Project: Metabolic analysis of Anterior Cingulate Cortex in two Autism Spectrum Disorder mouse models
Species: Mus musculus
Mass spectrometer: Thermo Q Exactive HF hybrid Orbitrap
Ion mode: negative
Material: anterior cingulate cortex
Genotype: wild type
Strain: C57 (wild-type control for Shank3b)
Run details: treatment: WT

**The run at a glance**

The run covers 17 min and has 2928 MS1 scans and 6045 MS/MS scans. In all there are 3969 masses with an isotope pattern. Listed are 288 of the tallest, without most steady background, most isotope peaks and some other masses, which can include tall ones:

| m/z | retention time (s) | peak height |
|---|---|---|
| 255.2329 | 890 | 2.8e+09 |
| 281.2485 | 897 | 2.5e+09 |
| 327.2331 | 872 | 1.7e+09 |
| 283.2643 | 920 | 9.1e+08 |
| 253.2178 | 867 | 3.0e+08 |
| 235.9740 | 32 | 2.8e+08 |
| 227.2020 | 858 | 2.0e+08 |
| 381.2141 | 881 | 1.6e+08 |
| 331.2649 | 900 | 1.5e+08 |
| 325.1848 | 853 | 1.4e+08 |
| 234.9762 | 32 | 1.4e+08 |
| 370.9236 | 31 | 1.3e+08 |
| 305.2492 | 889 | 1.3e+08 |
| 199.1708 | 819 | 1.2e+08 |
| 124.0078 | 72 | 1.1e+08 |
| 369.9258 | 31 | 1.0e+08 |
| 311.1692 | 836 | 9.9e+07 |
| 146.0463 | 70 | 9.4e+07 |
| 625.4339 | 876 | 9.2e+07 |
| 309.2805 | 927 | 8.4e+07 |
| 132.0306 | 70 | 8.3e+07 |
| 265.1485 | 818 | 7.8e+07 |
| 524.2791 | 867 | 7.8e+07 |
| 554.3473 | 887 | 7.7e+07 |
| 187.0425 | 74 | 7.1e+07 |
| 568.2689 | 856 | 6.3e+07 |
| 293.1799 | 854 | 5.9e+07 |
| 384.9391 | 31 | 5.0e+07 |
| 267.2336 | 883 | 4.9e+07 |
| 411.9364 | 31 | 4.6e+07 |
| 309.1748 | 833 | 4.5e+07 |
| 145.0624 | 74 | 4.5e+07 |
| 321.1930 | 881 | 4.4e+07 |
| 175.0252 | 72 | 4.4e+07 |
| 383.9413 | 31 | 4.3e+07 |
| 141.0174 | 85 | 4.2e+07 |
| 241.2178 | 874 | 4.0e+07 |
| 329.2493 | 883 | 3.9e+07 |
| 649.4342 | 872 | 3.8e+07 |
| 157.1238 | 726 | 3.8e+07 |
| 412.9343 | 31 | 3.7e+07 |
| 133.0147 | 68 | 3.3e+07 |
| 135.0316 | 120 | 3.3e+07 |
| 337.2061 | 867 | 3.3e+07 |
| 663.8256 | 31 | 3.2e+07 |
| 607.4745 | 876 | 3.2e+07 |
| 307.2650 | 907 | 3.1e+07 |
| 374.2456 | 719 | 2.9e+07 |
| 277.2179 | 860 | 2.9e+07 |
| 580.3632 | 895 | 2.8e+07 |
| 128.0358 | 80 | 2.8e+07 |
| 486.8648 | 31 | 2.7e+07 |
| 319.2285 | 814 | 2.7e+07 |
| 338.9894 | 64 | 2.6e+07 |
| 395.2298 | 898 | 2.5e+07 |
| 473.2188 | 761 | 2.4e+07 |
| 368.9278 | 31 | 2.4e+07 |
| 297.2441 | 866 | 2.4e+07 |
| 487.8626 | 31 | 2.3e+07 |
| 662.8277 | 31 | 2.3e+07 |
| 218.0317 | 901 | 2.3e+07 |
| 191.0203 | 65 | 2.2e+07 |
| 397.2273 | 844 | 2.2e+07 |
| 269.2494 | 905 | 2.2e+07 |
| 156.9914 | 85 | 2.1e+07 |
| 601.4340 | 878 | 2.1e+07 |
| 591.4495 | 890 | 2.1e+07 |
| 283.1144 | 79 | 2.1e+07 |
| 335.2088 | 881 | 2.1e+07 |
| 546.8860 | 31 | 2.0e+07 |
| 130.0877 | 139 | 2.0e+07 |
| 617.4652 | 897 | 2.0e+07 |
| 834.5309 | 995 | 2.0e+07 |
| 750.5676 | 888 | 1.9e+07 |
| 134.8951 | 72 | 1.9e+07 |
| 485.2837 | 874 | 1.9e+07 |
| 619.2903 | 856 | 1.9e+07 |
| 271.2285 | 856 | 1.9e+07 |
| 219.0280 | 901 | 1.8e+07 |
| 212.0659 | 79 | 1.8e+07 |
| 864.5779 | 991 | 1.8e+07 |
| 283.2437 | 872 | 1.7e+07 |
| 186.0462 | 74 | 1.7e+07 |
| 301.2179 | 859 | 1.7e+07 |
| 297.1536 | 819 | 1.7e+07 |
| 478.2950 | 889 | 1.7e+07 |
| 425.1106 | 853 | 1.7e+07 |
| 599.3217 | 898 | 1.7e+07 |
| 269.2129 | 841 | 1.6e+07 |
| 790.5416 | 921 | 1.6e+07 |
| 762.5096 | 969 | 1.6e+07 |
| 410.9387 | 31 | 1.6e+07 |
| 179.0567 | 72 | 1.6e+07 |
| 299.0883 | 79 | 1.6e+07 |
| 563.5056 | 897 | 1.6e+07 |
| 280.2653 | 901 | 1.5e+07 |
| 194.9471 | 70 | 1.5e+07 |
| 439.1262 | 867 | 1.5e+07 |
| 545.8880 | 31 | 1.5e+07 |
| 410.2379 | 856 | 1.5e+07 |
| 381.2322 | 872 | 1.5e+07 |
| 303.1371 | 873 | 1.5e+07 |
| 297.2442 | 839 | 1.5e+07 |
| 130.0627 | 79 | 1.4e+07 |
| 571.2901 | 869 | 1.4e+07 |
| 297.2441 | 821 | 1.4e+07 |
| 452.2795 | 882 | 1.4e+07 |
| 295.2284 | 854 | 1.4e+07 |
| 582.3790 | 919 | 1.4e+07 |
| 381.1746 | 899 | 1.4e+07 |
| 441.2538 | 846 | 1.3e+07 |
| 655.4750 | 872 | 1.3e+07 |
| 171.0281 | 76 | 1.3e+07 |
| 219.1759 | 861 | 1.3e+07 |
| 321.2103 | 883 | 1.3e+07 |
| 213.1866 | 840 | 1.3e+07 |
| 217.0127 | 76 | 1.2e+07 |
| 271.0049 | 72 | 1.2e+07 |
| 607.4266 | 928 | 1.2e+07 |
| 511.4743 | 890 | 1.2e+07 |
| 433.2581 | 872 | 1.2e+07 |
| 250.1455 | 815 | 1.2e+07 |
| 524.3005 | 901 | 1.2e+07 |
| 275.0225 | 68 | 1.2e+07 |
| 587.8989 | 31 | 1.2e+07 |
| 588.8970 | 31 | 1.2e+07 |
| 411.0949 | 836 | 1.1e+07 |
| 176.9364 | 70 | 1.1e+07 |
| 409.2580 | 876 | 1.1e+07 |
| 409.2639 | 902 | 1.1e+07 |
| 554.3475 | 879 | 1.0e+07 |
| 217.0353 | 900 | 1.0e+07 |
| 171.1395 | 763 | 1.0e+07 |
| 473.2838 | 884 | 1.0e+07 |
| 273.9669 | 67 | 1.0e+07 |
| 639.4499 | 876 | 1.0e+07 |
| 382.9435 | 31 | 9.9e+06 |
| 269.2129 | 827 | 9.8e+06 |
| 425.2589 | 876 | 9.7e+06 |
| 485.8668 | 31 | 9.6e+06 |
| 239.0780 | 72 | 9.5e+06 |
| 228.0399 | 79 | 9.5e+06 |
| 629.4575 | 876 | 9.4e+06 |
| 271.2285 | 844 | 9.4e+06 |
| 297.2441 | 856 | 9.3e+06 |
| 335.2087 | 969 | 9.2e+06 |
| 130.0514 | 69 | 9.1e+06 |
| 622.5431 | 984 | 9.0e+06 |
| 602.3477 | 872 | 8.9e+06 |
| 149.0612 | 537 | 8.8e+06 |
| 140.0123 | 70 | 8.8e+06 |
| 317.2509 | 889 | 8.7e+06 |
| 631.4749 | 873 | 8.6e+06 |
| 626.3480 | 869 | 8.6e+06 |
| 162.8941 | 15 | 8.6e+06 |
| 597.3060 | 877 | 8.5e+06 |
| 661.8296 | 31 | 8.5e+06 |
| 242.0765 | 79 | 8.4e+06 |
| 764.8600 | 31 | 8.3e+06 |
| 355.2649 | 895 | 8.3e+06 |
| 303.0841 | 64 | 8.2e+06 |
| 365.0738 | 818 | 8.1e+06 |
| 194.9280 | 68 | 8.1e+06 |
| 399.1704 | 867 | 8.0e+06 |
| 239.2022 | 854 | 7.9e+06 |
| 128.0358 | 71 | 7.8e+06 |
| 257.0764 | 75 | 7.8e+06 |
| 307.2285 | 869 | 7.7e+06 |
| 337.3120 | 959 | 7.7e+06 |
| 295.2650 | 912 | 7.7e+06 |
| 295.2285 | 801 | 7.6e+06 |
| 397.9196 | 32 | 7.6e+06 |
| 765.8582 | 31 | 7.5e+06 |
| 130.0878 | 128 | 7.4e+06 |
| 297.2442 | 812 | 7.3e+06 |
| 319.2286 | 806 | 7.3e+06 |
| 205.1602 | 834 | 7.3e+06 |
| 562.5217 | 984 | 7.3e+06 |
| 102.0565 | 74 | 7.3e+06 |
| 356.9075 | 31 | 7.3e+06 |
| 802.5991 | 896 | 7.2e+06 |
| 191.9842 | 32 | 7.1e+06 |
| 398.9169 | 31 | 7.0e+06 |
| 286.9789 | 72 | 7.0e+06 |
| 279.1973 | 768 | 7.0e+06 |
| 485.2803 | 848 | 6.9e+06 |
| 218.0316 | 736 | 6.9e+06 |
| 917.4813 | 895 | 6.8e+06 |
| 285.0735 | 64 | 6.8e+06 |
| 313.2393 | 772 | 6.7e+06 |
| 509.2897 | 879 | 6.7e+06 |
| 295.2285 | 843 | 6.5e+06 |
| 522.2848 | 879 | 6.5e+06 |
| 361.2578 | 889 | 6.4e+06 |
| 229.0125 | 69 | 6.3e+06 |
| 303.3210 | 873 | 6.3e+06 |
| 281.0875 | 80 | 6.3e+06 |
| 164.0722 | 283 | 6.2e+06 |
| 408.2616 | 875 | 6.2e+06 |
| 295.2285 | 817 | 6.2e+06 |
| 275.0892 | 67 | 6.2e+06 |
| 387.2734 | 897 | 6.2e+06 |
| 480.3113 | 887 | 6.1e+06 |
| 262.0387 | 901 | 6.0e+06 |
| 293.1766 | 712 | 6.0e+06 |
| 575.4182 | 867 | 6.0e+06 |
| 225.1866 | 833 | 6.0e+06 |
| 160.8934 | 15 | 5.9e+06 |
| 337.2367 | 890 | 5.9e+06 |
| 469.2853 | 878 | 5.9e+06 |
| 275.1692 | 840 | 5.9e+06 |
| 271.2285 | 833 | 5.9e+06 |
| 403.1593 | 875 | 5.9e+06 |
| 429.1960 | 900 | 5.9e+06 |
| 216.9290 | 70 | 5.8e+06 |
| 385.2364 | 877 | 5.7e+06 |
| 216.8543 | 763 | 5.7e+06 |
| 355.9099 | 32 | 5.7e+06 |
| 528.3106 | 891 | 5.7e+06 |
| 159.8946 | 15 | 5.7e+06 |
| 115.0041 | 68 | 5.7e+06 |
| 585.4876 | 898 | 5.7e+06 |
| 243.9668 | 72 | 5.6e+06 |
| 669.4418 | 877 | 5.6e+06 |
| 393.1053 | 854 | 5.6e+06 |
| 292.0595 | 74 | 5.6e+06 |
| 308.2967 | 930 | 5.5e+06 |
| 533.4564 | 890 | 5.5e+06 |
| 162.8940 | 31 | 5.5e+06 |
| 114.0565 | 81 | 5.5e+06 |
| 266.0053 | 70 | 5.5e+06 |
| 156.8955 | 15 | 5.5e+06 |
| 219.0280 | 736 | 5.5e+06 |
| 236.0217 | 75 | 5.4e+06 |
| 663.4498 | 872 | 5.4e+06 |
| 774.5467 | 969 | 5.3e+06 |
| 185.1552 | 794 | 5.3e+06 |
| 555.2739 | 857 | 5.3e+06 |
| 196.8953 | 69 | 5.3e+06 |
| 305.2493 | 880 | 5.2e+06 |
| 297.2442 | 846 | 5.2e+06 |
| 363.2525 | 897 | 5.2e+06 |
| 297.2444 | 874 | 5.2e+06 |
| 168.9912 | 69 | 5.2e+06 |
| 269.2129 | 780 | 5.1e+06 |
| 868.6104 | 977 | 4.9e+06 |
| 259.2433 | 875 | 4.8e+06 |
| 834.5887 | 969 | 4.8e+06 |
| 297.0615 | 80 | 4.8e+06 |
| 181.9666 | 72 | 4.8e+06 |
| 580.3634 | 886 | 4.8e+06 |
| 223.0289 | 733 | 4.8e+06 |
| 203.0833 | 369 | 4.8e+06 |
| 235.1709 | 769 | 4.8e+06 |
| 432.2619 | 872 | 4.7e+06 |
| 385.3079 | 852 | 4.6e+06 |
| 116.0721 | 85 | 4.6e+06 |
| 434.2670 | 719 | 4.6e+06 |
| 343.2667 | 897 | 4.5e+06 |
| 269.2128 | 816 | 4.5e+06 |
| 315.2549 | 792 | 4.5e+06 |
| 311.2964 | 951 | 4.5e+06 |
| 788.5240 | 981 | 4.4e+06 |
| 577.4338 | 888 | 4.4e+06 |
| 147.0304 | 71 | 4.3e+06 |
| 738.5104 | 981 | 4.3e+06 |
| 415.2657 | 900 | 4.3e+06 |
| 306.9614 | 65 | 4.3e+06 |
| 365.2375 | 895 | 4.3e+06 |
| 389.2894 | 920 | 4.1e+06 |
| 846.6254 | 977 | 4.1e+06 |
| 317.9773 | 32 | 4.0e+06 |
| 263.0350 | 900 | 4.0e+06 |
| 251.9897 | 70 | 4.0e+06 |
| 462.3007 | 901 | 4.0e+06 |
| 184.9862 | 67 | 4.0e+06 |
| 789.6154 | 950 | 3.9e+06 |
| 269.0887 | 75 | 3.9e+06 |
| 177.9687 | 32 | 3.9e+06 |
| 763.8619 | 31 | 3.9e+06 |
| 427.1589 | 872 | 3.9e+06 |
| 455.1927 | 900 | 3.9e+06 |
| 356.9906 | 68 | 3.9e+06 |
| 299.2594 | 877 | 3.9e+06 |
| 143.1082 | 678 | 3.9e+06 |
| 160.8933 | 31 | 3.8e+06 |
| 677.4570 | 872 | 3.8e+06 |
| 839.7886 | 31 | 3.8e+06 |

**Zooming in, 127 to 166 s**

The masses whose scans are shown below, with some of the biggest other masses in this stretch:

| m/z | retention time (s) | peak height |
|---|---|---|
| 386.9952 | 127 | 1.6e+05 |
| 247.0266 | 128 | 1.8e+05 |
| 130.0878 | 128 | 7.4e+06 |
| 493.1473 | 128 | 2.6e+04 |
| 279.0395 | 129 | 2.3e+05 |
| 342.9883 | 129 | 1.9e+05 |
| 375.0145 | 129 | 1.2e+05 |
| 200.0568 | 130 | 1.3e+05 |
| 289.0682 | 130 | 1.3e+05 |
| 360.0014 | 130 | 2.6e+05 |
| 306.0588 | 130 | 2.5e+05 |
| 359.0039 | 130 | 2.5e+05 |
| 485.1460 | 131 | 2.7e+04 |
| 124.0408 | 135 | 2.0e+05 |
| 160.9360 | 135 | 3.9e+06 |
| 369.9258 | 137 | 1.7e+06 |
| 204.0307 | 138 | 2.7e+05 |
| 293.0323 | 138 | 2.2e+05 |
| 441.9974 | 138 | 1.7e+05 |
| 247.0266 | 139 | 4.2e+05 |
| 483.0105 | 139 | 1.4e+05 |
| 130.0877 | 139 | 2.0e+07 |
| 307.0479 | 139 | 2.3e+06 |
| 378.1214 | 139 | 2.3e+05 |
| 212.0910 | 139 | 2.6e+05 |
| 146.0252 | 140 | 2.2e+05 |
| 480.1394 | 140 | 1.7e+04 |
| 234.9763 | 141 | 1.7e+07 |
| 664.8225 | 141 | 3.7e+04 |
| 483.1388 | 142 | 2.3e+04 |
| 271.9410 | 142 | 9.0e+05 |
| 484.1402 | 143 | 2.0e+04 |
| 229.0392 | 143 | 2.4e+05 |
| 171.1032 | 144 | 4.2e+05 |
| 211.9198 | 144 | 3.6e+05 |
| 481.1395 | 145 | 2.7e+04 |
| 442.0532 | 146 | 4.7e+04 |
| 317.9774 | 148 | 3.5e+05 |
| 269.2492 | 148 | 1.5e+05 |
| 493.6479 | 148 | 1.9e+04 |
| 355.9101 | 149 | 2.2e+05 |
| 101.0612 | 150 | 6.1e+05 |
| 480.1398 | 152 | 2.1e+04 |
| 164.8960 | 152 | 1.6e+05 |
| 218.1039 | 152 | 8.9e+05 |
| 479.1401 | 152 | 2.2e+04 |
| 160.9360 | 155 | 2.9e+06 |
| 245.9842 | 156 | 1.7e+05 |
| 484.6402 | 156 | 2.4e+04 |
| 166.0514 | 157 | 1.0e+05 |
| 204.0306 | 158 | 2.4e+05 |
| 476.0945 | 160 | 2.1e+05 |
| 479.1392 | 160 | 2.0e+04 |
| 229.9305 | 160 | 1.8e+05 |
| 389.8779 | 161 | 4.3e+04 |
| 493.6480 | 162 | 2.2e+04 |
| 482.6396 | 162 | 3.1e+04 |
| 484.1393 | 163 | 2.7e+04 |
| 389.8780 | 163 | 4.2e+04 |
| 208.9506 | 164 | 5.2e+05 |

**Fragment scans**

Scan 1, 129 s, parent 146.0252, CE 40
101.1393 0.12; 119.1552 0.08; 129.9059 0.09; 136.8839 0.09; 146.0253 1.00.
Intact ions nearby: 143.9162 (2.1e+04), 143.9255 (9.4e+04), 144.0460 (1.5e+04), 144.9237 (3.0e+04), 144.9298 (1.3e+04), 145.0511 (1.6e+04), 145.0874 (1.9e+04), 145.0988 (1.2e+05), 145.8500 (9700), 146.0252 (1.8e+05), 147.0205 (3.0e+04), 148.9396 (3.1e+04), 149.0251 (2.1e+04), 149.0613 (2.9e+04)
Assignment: Ion C8H4NO2-, likely [M-H]- of C8H5NO2; structure open.

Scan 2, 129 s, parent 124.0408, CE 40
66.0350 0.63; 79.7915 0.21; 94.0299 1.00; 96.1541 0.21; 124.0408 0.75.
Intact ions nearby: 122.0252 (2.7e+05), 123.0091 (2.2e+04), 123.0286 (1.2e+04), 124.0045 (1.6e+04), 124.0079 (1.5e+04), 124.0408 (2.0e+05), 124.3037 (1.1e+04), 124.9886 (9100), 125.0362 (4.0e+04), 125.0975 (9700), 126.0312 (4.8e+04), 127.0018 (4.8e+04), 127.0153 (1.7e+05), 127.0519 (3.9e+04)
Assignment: Ion C6H6NO2-, likely [M-H]- of C6H7NO2; structure open.
Peak assignments:
  m/z 124.0408 C6H6NO2- precursor
  m/z 94.0299 C5H4NO- loss of CH2O
  m/z 66.0350 C4H4N- loss of C2H2O2
Chance of each structure for C6H7NO2 [M-H]-:
  5-(hydroxymethyl)-1H-pyrrole-2-carbaldehyde, O=Cc1ccc(CO)[nH]1, p=0.33
  4-(hydroxymethyl)-1H-pyrrole-2-carbaldehyde, O=Cc1cc(CO)c[nH]1, p=0.11
  3-(hydroxymethyl)-1H-pyrrole-2-carbaldehyde, O=Cc1[nH]ccc1CO, p=0.03
  other, p=0.53

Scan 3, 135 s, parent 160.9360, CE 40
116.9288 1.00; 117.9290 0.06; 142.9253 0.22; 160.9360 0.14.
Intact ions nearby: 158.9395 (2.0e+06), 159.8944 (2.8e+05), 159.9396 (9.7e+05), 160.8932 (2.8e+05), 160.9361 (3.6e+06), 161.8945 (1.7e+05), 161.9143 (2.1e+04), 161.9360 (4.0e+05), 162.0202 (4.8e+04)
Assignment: Likely inorganic or metal-containing ion.

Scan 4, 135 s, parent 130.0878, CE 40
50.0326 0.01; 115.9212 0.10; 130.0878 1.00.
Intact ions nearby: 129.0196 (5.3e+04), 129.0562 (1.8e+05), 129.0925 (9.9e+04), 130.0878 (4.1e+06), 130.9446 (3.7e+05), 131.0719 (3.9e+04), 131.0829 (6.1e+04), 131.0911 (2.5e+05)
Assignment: Ion formula C6H12NO2-; adduct and structure open. This scan alone may not settle the call.

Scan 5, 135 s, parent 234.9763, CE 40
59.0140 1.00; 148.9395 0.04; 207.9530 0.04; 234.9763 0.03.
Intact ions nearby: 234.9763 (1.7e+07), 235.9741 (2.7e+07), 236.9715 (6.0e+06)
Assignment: Tentative formulas, best first: C6H4ClN2O6- 0.10.

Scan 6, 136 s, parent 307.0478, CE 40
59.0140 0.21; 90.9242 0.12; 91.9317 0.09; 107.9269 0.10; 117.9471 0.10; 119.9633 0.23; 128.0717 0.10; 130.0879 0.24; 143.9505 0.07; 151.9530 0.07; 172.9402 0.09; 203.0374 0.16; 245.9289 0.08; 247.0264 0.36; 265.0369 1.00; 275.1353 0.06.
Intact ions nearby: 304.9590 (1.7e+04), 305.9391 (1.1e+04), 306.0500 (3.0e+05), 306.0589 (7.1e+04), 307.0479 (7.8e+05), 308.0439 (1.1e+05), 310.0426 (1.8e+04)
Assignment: Best ion formula, uncertain: C14H11O8-.
Peak assignments:
  m/z 265.0369 C12H9O7- loss of C2H2O
  m/z 247.0264 C12H7O6- loss of C2H4O2
  m/z 59.0140 C2H3O2-

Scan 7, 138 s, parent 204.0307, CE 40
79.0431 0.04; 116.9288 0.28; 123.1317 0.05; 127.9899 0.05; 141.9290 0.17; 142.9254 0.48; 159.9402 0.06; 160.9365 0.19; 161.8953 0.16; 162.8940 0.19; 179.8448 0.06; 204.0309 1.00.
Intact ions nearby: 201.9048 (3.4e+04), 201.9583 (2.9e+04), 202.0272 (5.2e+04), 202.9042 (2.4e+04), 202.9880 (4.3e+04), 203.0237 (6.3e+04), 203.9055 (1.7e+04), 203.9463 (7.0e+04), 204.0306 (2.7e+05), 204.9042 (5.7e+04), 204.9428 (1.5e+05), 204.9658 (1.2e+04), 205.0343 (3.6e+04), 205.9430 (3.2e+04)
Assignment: Likely inorganic or metal-containing ion.

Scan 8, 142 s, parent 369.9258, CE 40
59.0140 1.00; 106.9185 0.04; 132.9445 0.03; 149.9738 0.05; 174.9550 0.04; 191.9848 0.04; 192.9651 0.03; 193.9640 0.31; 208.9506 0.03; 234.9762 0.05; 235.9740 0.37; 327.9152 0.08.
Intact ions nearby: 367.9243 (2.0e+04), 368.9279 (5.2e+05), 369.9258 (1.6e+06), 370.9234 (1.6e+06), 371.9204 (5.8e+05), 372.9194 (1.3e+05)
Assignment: Likely inorganic or metal-containing ion.

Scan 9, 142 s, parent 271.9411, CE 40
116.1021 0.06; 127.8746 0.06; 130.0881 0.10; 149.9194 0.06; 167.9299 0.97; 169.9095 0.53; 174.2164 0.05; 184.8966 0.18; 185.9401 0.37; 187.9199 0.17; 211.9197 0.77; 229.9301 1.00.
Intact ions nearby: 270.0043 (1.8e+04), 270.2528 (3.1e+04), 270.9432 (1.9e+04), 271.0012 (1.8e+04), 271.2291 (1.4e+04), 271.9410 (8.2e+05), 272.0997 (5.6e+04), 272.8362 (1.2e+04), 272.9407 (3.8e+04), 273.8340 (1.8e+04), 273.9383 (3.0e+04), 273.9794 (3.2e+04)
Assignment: Likely inorganic or metal-containing ion.

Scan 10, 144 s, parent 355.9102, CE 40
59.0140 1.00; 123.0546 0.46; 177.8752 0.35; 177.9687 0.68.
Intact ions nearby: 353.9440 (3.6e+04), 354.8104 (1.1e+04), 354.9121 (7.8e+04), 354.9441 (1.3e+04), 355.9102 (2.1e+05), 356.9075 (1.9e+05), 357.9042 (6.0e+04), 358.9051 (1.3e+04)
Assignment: Likely inorganic or metal-containing ion. This scan alone may not settle the call.

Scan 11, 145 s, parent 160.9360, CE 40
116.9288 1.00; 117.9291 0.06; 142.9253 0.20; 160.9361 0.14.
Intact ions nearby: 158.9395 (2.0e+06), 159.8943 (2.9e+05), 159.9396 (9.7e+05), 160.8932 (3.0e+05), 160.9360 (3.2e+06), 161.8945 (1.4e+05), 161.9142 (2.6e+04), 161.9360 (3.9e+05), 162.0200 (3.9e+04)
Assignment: Likely inorganic or metal-containing ion.

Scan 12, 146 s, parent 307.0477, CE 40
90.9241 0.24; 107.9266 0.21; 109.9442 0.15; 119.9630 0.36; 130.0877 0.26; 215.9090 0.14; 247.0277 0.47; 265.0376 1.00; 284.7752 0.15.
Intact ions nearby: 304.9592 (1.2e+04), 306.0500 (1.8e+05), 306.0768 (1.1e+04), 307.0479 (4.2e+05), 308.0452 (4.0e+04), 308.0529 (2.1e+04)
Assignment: Neutral losses: C2H2O to 265.0376.

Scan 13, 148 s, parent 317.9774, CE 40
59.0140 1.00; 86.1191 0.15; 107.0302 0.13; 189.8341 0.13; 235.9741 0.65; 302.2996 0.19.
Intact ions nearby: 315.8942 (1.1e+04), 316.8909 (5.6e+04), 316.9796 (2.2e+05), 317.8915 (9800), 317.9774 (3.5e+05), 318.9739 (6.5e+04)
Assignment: Reads as salt cluster ion (C6H11NO8PNaK-). This scan alone may not settle the call.

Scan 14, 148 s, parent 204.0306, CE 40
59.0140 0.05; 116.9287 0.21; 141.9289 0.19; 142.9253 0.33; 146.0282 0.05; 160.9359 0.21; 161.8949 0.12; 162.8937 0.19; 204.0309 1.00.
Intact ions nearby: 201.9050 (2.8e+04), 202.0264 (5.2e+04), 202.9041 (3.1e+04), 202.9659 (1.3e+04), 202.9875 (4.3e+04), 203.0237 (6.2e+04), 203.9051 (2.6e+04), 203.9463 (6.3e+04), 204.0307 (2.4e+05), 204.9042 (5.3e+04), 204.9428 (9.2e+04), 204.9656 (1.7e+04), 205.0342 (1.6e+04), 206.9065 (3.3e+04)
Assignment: Likely inorganic or metal-containing ion.

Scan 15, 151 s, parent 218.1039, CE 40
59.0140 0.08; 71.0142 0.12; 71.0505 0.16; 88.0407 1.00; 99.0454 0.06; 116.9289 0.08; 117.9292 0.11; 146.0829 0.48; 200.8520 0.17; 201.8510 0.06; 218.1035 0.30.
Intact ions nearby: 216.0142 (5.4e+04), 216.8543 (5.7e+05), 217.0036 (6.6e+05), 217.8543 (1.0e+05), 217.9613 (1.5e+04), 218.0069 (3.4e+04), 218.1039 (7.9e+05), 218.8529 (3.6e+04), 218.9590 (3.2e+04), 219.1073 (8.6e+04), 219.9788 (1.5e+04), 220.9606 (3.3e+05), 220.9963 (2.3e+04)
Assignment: Putatively pantothenic acid (C9H17NO5, [M-H]-): OC(C(=O)NCCC(=O)O)C(C)(C)CO A positional isomer or stereoisomer could give the same spectrum.
Peak assignments:
  m/z 218.1035 C9H16NO5- precursor
  m/z 146.0829 C6H12NO3- (*NC(=O)C(O)C(C)(C)CO)
  m/z 99.0454 C5H7O2-
  m/z 88.0407 C3H6NO2-
  m/z 71.0505 C4H7O- (*C(C)(C)CO)
  m/z 71.0142 C3H3O2-
  m/z 59.0140 C2H3O2- acetate or sugar cross-ring ion

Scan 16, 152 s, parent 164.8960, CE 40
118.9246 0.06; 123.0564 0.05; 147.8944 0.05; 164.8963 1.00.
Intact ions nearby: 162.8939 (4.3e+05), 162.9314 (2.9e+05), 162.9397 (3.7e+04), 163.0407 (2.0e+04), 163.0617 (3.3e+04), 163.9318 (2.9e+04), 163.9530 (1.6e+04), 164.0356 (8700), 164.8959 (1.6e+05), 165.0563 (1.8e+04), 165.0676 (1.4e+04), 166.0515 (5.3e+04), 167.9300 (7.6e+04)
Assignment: Likely inorganic or metal-containing ion.

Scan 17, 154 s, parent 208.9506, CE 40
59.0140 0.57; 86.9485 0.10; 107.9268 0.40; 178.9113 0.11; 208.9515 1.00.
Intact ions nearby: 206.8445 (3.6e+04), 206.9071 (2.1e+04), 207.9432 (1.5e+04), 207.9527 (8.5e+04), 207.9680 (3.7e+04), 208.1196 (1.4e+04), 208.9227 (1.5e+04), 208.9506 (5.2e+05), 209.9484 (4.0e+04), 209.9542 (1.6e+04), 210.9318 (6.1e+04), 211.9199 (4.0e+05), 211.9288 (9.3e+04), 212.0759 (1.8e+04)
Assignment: Likely inorganic or metal-containing ion. This scan alone may not settle the call.

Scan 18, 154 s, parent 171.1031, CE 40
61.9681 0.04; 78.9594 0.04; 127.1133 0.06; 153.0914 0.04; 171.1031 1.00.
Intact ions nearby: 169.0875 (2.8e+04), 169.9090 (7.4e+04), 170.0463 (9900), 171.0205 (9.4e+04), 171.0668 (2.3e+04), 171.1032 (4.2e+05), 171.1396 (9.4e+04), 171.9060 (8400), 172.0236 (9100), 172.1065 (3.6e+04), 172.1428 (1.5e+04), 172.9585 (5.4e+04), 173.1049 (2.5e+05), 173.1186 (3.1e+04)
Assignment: Ion formula C9H15O3-; adduct and structure open.

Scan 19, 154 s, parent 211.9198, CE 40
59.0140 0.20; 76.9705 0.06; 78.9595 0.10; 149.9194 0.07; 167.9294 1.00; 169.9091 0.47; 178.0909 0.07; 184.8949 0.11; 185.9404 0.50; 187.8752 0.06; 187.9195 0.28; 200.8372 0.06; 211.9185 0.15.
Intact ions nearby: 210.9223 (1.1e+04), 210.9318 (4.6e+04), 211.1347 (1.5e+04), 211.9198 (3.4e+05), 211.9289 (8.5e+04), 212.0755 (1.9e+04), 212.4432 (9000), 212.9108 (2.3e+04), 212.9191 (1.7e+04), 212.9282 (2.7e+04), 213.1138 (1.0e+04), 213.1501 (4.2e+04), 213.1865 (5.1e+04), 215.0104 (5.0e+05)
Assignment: Likely inorganic or metal-containing ion.

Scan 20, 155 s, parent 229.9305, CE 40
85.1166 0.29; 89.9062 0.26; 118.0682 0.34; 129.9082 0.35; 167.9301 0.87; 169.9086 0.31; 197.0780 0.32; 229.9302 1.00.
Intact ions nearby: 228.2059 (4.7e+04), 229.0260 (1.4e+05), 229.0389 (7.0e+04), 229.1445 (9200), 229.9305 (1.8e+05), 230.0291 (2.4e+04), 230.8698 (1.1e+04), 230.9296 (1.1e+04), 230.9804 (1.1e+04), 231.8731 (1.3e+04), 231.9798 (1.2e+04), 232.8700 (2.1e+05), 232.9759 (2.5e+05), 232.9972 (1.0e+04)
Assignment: Likely inorganic or metal-containing ion.

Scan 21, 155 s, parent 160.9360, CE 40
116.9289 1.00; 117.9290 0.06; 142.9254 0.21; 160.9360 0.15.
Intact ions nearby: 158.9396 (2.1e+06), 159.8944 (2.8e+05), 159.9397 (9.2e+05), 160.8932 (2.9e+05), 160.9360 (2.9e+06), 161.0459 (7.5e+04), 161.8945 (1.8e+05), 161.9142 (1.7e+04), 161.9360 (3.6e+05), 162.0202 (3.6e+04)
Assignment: Likely inorganic or metal-containing ion.

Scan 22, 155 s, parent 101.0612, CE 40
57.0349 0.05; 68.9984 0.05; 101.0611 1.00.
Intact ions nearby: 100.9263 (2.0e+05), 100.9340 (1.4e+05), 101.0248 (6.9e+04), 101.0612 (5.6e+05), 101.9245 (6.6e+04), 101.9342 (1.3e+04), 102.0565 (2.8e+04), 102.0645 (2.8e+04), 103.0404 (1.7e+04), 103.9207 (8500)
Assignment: Ion C5H9O2-, likely [M-H]- of C5H10O2; structure open.

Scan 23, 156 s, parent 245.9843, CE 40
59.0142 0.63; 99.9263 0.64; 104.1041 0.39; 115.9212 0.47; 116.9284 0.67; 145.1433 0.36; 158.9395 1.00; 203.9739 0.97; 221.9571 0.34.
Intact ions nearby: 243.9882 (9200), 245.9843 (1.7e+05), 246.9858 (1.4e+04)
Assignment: Likely inorganic or metal-containing ion.

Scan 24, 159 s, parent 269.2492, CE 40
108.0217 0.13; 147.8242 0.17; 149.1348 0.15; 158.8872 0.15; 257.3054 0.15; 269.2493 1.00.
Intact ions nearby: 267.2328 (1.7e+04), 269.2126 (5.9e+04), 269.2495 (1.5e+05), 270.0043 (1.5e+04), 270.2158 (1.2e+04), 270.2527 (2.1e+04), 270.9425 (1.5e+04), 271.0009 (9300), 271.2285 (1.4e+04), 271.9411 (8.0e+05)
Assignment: Best ion formula, uncertain: C17H33O2-. This scan alone may not settle the call.

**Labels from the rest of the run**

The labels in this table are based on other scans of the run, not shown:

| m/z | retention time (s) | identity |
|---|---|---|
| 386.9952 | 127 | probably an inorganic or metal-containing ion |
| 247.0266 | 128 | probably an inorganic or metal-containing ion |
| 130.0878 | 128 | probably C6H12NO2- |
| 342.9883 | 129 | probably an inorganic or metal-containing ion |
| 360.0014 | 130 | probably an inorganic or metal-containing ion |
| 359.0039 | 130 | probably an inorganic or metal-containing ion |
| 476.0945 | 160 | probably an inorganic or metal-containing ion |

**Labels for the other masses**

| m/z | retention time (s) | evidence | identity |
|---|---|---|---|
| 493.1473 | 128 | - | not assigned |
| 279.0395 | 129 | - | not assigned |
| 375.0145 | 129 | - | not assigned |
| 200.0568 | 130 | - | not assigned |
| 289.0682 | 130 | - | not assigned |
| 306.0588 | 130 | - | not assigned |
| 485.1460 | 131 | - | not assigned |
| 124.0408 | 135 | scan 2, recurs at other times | probably C6H7NO2 [M-H]- (perhaps background, or a peak's tail) |
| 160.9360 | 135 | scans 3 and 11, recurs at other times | probably an inorganic or metal-containing ion (perhaps background, or a peak's tail) |
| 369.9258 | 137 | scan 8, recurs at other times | probably an inorganic or metal-containing ion (perhaps background, or a peak's tail) |
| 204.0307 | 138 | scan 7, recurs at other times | probably an inorganic or metal-containing ion (perhaps background, or a peak's tail) |
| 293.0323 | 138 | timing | probably [M+HCOO]- of the molecule that gives 307.0479 (tentatively C12H8O6) |
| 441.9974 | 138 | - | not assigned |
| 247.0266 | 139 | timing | probably [M-H]- of the molecule that gives 307.0479 (tentatively C12H8O6) |
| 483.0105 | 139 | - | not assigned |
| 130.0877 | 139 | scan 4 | probably C6H12NO2- |
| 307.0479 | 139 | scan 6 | tentatively C14H11O8-, which with 247.0266 and 293.0323 fits [M+CH3COO]- of C12H8O6 |
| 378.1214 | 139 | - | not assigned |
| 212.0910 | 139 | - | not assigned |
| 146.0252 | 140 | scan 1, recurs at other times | probably C8H5NO2 [M-H]- (perhaps background, or a peak's tail) |
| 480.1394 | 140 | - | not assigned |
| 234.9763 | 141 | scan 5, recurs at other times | not assigned (perhaps background, or a peak's tail) |
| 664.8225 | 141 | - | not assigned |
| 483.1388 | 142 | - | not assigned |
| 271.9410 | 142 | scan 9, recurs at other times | probably an inorganic or metal-containing ion (perhaps background, or a peak's tail) |
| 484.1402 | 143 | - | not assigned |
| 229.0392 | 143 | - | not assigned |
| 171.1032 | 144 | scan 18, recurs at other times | probably C9H15O3- (perhaps background, or a peak's tail) |
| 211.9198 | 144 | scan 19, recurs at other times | probably an inorganic or metal-containing ion (perhaps background, or a peak's tail) |
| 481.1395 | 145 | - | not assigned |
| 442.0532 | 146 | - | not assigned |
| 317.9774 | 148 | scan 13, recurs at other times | probably a salt cluster ion (perhaps background, or a peak's tail) |
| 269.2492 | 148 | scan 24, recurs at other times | tentatively C17H33O2- (perhaps background, or a peak's tail) |
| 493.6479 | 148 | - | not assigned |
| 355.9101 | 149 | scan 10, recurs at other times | probably an inorganic or metal-containing ion (perhaps background, or a peak's tail) |
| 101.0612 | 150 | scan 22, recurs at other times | probably C5H10O2 [M-H]- (perhaps background, or a peak's tail) |
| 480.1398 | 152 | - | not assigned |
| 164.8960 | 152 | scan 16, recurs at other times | probably an inorganic or metal-containing ion (perhaps background, or a peak's tail) |
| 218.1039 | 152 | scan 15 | putatively pantothenic acid, C9H17NO5 [M-H]- |
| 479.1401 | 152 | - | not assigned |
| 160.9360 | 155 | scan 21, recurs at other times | probably an inorganic or metal-containing ion (perhaps background, or a peak's tail) |
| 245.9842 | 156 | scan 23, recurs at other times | probably an inorganic or metal-containing ion (perhaps background, or a peak's tail) |
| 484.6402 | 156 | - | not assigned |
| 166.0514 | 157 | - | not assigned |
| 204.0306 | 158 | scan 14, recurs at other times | probably an inorganic or metal-containing ion (perhaps background, or a peak's tail) |
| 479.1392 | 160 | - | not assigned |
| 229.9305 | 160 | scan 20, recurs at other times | probably an inorganic or metal-containing ion (perhaps background, or a peak's tail) |
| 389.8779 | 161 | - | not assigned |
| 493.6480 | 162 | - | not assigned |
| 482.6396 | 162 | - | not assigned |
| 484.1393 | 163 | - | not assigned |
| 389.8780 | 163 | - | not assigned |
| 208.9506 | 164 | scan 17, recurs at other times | probably an inorganic or metal-containing ion (perhaps background, or a peak's tail) |

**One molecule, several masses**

- At 139 s, 3 masses probably come from one molecule, C12H8O6: 307.0479 [M+CH3COO]-, 247.0266 [M-H]- and 293.0323 [M+HCOO]-.